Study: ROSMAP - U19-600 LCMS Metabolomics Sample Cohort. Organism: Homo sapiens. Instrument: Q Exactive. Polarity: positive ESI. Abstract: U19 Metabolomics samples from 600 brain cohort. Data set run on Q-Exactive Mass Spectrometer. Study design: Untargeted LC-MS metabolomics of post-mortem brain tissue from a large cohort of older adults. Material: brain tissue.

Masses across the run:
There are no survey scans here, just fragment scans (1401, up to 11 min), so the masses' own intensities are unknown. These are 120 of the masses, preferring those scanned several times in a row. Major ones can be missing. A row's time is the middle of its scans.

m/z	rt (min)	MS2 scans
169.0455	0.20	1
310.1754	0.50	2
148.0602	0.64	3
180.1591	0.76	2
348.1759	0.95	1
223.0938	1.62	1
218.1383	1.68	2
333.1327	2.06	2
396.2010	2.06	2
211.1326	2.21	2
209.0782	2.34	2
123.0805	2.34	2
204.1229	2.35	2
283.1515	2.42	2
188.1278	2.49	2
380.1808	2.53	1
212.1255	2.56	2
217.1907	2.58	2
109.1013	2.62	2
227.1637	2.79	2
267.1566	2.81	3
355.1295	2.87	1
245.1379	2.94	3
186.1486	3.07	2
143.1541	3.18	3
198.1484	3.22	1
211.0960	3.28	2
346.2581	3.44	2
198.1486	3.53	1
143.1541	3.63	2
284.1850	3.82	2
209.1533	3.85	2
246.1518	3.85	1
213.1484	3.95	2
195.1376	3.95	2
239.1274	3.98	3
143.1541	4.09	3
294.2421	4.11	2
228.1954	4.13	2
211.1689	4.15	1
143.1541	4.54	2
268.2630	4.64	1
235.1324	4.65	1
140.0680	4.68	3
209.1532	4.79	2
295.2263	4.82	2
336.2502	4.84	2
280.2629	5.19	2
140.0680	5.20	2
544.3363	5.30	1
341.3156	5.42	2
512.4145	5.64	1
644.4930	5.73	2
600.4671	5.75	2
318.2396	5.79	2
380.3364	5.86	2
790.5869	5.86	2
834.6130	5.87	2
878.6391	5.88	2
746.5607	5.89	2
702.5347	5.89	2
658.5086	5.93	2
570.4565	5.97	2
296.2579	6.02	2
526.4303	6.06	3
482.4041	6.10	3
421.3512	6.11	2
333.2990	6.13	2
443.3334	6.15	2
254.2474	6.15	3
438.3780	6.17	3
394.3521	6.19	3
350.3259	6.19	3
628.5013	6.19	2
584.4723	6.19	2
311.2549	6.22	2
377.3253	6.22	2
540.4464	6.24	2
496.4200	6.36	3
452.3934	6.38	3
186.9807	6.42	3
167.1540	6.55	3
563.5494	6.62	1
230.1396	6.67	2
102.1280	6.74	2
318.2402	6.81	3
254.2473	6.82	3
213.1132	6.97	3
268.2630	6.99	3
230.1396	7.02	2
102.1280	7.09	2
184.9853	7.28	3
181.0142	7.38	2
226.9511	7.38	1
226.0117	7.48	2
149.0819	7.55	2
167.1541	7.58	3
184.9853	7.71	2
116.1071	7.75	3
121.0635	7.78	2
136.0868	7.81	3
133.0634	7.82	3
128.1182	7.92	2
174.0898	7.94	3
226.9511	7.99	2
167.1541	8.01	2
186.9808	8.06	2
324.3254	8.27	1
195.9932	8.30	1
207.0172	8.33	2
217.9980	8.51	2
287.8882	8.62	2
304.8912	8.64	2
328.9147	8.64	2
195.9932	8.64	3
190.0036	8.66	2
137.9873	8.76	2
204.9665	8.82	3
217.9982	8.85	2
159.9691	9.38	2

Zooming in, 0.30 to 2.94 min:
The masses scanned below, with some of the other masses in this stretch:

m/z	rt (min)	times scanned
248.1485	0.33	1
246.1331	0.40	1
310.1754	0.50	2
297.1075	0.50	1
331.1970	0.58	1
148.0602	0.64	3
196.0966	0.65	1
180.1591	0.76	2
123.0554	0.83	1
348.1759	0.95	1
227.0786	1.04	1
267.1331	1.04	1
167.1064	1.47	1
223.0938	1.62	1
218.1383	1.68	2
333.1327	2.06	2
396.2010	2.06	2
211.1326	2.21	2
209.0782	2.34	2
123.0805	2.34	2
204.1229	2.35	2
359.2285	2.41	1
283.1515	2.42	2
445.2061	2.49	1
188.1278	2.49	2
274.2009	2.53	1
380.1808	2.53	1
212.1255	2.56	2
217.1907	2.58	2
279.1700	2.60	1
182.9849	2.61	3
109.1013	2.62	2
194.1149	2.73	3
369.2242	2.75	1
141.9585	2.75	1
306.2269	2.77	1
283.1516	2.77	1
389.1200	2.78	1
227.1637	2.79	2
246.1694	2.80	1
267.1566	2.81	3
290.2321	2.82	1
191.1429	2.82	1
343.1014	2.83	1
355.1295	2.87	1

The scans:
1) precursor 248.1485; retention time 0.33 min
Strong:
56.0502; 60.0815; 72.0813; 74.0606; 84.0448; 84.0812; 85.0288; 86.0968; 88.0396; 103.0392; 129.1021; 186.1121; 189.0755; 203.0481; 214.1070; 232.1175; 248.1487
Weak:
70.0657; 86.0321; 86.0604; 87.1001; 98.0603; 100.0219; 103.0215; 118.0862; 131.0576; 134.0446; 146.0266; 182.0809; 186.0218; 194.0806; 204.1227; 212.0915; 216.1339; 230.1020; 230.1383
[M+H]+ of CAR 4:0;O, C11H21NO5 (rule-based lipid annotation).
Peak formulas, by exact mass: 248.1487 C11H22NO5+ precursor; 232.1175 C10H18NO5+ (CH4 lost); 230.1383 C11H20NO4+ (H2O lost); 214.1070 C10H16NO4+; 204.1227 C9H18NO4+ (C2H4O lost); 189.0755 C8H13O5+ (C3H9N lost); 186.1121 C9H16NO3+ (C2H6O2 lost); 182.0809 C9H12NO3+; 134.0446 C4H8NO4+ (C7H14O lost); 118.0862 C5H12NO2+ (C6H10O3 lost); 103.0392 C4H7O3+ (C7H15NO2 lost); 98.0603 C5H8NO+ (C6H14O4 lost); 88.0396 C3H6NO2+ (C8H16O3 lost); 86.0968 C5H12N+ (C6H10O5 lost); 86.0604 C4H8NO+ (C7H14O4 lost); 85.0288 C4H5O2+ (C7H17NO3 lost); 84.0812 C5H10N+ (C6H12O5 lost); 84.0448 C4H6NO+ (C7H16O4 lost); 74.0606 C3H8NO+ (C8H14O4 lost); 72.0813 C4H10N+ (C7H12O5 lost); 70.0657 C4H8N+ (C7H14O5 lost); 60.0815 C3H10N+ (C8H12O5 lost); 56.0502 C3H6N+ (C8H16O5 lost)

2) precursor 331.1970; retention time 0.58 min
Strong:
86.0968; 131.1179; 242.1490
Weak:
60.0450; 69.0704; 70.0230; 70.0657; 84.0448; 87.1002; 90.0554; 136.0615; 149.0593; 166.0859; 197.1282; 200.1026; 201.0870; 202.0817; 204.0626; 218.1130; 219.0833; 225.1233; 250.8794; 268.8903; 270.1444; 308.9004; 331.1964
Likely formula C14H26N4O5 ([M+H]+, ion C14H27N4O5+). Confidence 0.96.
Peak formulas, by exact mass: 331.1964 C14H27N4O5+ precursor; 270.1444 C12H20N3O4+ (C2H7NO lost); 242.1490 C11H20N3O3+ (C3H7NO2 lost); 225.1233 C11H17N2O3+ (C3H10N2O2 lost); 218.1130 C8H16N3O4+ (C6H11NO lost); 201.0870 C8H13N2O4+ (C6H14N2O lost); 200.1026 C8H14N3O3+ (C6H13NO2 lost); 197.1282 C10H17N2O2+ (C4H10N2O3 lost); 149.0593 C9H9O2+; 131.1179 C6H15N2O+; 90.0554 C3H8NO2+; 86.0968 C5H12N+; 70.0657 C4H8N+; 69.0704 C5H9+; 60.0450 C2H6NO+
Candidates for C14H26N4O5 [M+H]+, with the chance of each: Leu-Gln-Ala, CC(C)CC(N)C(=O)NC(CCC(N)=O)C(=O)NC(C)C(=O)O (16%); Ile-Gln-Ala, CCC(C)C(N)C(=O)NC(CCC(N)=O)C(=O)NC(C)C(=O)O (13%); something else (71%)

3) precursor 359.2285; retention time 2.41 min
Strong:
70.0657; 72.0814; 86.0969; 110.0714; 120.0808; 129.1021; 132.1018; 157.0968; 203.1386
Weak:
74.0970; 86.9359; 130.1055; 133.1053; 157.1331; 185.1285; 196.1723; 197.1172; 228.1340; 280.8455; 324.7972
Likely formula C16H30N4O5 ([M+H]+, ion C16H31N4O5+). Confidence 0.95. Class: Polypeptides.
Peak formulas, by exact mass: 228.1340 C10H18N3O3+ (C6H13NO2 lost); 203.1386 C9H19N2O3+ (C7H12N2O2 lost); 197.1172 C11H17O3+ (C5H14N4O2 lost); 185.1285 C9H17N2O2+ (C7H14N2O3 lost); 157.1331 C8H17N2O+; 157.0968 C7H13N2O2+; 132.1018 C6H14NO2+; 129.1021 C6H13N2O+; 120.0808 C8H10N+; 110.0714 C5H8N3+; 86.0969 C5H12N+; 74.0970 C4H12N+; 72.0814 C4H10N+; 70.0657 C4H8N+
Candidates for C16H30N4O5 [M+H]+, with the chance of each: CCC(C)C(NC(=O)C(C)NC(=O)C(NC(=O)CN)C(C)C)C(=O)O (in silico) (13%); something else (87%)

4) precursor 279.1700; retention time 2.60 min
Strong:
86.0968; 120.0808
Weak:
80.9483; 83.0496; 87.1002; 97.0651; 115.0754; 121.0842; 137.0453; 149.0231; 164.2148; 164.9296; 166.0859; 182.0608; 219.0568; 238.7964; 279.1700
C15H22N2O3, [M+H]+: H-Leu-Phe-OH or an isomer (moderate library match). CC(C)CC(N)C(=O)NC(Cc1ccccc1)C(=O)O. Compound class: Carboxylic acids and derivatives.
Peak formulas, by exact mass: 279.1700 C15H23N2O3+ precursor; 166.0859 C9H12NO2+ (C6H11NO lost); 149.0231 C8H5O3+ (C7H18N2 lost); 120.0808 C8H10N+ (C7H13NO3 lost); 97.0651 C6H9O+ (C9H14N2O2 lost); 86.0968 C5H12N+ (C10H11NO3 lost)

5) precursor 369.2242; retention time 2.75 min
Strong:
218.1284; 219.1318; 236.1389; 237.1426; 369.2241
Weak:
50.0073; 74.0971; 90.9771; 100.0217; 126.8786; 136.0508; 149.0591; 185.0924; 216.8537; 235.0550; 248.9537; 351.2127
Likely formula C18H34O6 ([M+Na]+, ion C18H34NaO6+). Confidence 0.73.
Peak formulas, by exact mass: 369.2241 C18H34NaO6+ precursor; 149.0591 C9H9O2+

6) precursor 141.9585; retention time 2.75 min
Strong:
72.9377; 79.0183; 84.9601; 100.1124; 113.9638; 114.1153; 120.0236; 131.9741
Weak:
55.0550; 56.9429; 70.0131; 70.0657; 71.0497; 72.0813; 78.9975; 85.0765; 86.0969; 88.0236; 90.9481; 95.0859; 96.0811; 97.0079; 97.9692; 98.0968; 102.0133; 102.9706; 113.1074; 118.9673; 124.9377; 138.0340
Reads as iron adduct ion (FeC3H4NO2+). Confidence 0.97.

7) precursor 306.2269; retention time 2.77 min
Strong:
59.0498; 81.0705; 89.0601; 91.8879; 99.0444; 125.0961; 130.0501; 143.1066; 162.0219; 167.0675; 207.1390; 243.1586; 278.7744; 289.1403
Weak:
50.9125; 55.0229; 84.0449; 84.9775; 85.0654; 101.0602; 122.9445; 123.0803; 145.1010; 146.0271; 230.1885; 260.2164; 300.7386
Ion formula probably C15H32NO5+. A better scan would help confirm this. Confidence 0.83.
Peak formulas, by exact mass: 243.1586 C13H23O4+; 207.1390 C13H19O2+; 145.1010 C11H13+; 143.1066 C8H15O2+ (C7H17NO3 lost); 130.0501 C5H8NO3+; 125.0961 C8H13O+; 123.0803 C8H11O+; 101.0602 C5H9O2+; 99.0444 C5H7O2+; 89.0601 C4H9O2+; 85.0654 C5H9O+; 84.0449 C4H6NO+; 81.0705 C6H9+; 59.0498 C3H7O+

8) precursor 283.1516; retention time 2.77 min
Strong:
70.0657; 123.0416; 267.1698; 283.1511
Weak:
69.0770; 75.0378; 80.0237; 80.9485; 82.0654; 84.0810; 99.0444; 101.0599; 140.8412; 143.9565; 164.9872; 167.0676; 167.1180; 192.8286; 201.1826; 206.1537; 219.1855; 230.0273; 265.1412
Low-mass fragments fit 167.1180 C9H15N2O+, 101.0599 C5H9O2+, 99.0444 C5H7O2+, 84.0810 C5H10N+, 82.0654 C5H8N+.

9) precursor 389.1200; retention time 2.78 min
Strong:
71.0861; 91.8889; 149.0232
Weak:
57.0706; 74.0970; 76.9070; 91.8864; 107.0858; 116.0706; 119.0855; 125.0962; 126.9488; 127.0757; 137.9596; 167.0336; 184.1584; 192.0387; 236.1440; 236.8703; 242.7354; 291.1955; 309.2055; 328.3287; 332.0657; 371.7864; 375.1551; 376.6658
Ion formula probably C18H22NaO8+. Confidence 0.53.
Peak formulas, by exact mass: 167.0336 C8H7O4+; 149.0232 C8H5O3+; 127.0757 C7H11O2+; 125.0962 C8H13O+; 119.0855 C9H11+; 107.0858 C8H11+; 71.0861 C5H11+; 57.0706 C4H9+

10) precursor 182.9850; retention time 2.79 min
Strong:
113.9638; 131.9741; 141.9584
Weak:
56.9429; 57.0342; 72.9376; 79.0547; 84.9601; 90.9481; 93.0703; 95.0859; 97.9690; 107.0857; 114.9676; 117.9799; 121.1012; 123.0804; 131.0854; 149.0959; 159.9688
Likely inorganic or metal-containing ion. Confidence 0.80.

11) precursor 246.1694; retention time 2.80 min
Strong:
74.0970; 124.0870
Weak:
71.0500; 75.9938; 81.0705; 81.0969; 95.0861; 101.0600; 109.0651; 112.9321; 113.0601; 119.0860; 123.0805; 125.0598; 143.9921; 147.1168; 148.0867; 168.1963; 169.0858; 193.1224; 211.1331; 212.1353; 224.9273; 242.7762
Likely formula C12H20O4 ([M+NH4]+, ion C12H24NO4+).

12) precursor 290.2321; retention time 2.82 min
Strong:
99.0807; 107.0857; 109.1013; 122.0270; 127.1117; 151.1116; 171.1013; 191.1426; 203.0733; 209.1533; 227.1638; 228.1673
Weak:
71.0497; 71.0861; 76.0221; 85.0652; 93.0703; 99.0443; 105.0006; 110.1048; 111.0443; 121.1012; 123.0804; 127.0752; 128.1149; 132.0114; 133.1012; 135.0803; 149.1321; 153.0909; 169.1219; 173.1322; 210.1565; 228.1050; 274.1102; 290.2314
Likely formula C15H28O4 ([M+NH4]+, ion C15H32NO4+). Confidence 0.83.
Peak formulas, by exact mass: 290.2314 C15H32NO4+ precursor; 227.1638 C13H23O3+; 209.1533 C13H21O2+; 191.1426 C13H19O+; 173.1322 C13H17+; 153.0909 C9H13O2+; 151.1116 C10H15O+; 149.1321 C11H17+; 135.0803 C9H11O+; 133.1012 C10H13+; 127.1117 C8H15O+ (C7H17NO3 lost); 127.0752 C7H11O2+; 123.0804 C8H11O+; 121.1012 C9H13+; 111.0443 C6H7O2+; 109.1013 C8H13+; 107.0857 C8H11+; 99.0807 C6H11O+ (C9H21NO3 lost); 99.0443 C5H7O2+; 93.0703 C7H9+; 85.0652 C5H9O+; 71.0861 C5H11+; 71.0497 C4H7O+

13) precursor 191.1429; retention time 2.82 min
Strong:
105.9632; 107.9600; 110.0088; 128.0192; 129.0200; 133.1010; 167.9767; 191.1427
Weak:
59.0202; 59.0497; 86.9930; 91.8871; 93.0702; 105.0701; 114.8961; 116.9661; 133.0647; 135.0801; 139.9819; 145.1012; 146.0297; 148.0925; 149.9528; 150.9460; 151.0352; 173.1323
Composition C13H19O+; not identified further. A better scan would help confirm this. Some main peaks are unassigned, so the spectrum may be mixed.

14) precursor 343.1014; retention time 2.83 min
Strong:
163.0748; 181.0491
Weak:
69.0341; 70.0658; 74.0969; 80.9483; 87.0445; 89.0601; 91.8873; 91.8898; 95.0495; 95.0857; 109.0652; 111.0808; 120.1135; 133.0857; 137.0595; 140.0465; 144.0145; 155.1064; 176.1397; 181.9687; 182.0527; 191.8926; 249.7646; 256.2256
Likely formula C15H18O9 ([M+H]+, ion C15H19O9+). Confidence 0.76.
Peak formulas, by exact mass: 181.0491 C9H9O4+ (C6H10O5 lost); 163.0748 C10H11O2+ (C5H8O7 lost); 155.1064 C9H15O2+ (C6H4O7 lost); 137.0595 C8H9O2+; 133.0857 C6H13O3+; 111.0808 C7H11O+; 109.0652 C7H9O+; 95.0857 C7H11+; 95.0495 C6H7O+; 89.0601 C4H9O2+; 87.0445 C4H7O2+; 69.0341 C4H5O+

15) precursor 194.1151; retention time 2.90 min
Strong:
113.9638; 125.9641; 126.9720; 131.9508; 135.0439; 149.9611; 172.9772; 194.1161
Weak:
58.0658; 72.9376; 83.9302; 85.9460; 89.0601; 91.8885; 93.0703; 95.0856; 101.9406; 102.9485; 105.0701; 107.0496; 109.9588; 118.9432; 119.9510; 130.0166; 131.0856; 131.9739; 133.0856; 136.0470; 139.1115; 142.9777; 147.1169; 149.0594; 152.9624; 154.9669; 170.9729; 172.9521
Likely inorganic or metal-containing ion. A better scan would help confirm this. Confidence 0.78.

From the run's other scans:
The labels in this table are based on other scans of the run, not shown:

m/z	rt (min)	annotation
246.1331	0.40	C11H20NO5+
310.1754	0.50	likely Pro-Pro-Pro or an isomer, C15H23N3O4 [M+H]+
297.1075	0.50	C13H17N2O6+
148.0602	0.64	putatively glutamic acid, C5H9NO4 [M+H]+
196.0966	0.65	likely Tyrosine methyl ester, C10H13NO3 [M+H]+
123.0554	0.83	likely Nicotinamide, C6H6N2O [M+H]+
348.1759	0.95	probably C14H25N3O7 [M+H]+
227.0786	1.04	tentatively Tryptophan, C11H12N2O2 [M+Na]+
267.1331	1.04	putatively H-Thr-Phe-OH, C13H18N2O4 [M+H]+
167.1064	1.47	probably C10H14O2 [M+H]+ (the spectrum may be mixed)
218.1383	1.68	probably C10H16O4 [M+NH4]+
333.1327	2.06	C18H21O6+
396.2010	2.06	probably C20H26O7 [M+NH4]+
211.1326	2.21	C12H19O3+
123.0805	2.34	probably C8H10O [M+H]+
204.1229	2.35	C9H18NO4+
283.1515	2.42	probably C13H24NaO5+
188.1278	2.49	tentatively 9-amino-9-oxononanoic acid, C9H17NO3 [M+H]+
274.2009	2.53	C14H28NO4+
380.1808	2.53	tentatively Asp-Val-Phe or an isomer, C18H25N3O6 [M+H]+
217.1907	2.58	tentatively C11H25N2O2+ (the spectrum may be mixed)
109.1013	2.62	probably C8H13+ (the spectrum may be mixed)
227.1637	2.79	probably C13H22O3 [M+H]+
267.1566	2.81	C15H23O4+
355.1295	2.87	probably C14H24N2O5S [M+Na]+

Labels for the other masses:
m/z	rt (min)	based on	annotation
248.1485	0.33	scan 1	CAR 4:0;O, C11H21NO5 [M+H]+
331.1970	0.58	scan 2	probably C14H26N4O5 [M+H]+
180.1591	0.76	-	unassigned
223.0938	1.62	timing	probably [M+Na]+ of the molecule that gives 218.1383 (C10H16O4)
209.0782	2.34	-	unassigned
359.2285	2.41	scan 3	probably C16H30N4O5 [M+H]+
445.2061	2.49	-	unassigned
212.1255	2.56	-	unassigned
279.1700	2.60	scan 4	tentatively H-Leu-Phe-OH or an isomer, C15H22N2O3 [M+H]+
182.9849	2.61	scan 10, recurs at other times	probably an inorganic or metal-containing ion (perhaps background, or a peak's tail)
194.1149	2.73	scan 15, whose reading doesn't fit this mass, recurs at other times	unassigned (perhaps background, or a peak's tail)
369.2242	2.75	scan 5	probably C18H34O6 [M+Na]+
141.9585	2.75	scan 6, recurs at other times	probably an iron adduct ion (perhaps background, or a peak's tail)
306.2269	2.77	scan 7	tentatively C15H32NO5+
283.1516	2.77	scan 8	unassigned
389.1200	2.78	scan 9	tentatively C18H22NaO8+
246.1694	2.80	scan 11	probably C12H20O4 [M+NH4]+
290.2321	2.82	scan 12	probably C15H28O4 [M+NH4]+
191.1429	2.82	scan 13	probably C13H19O+ (the spectrum may be mixed)
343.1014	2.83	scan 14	probably C15H18O9 [M+H]+

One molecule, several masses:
- At 1.68 min, 2 masses probably come from one molecule, C10H16O4: 218.1383 [M+NH4]+ and 223.0938 [M+Na]+.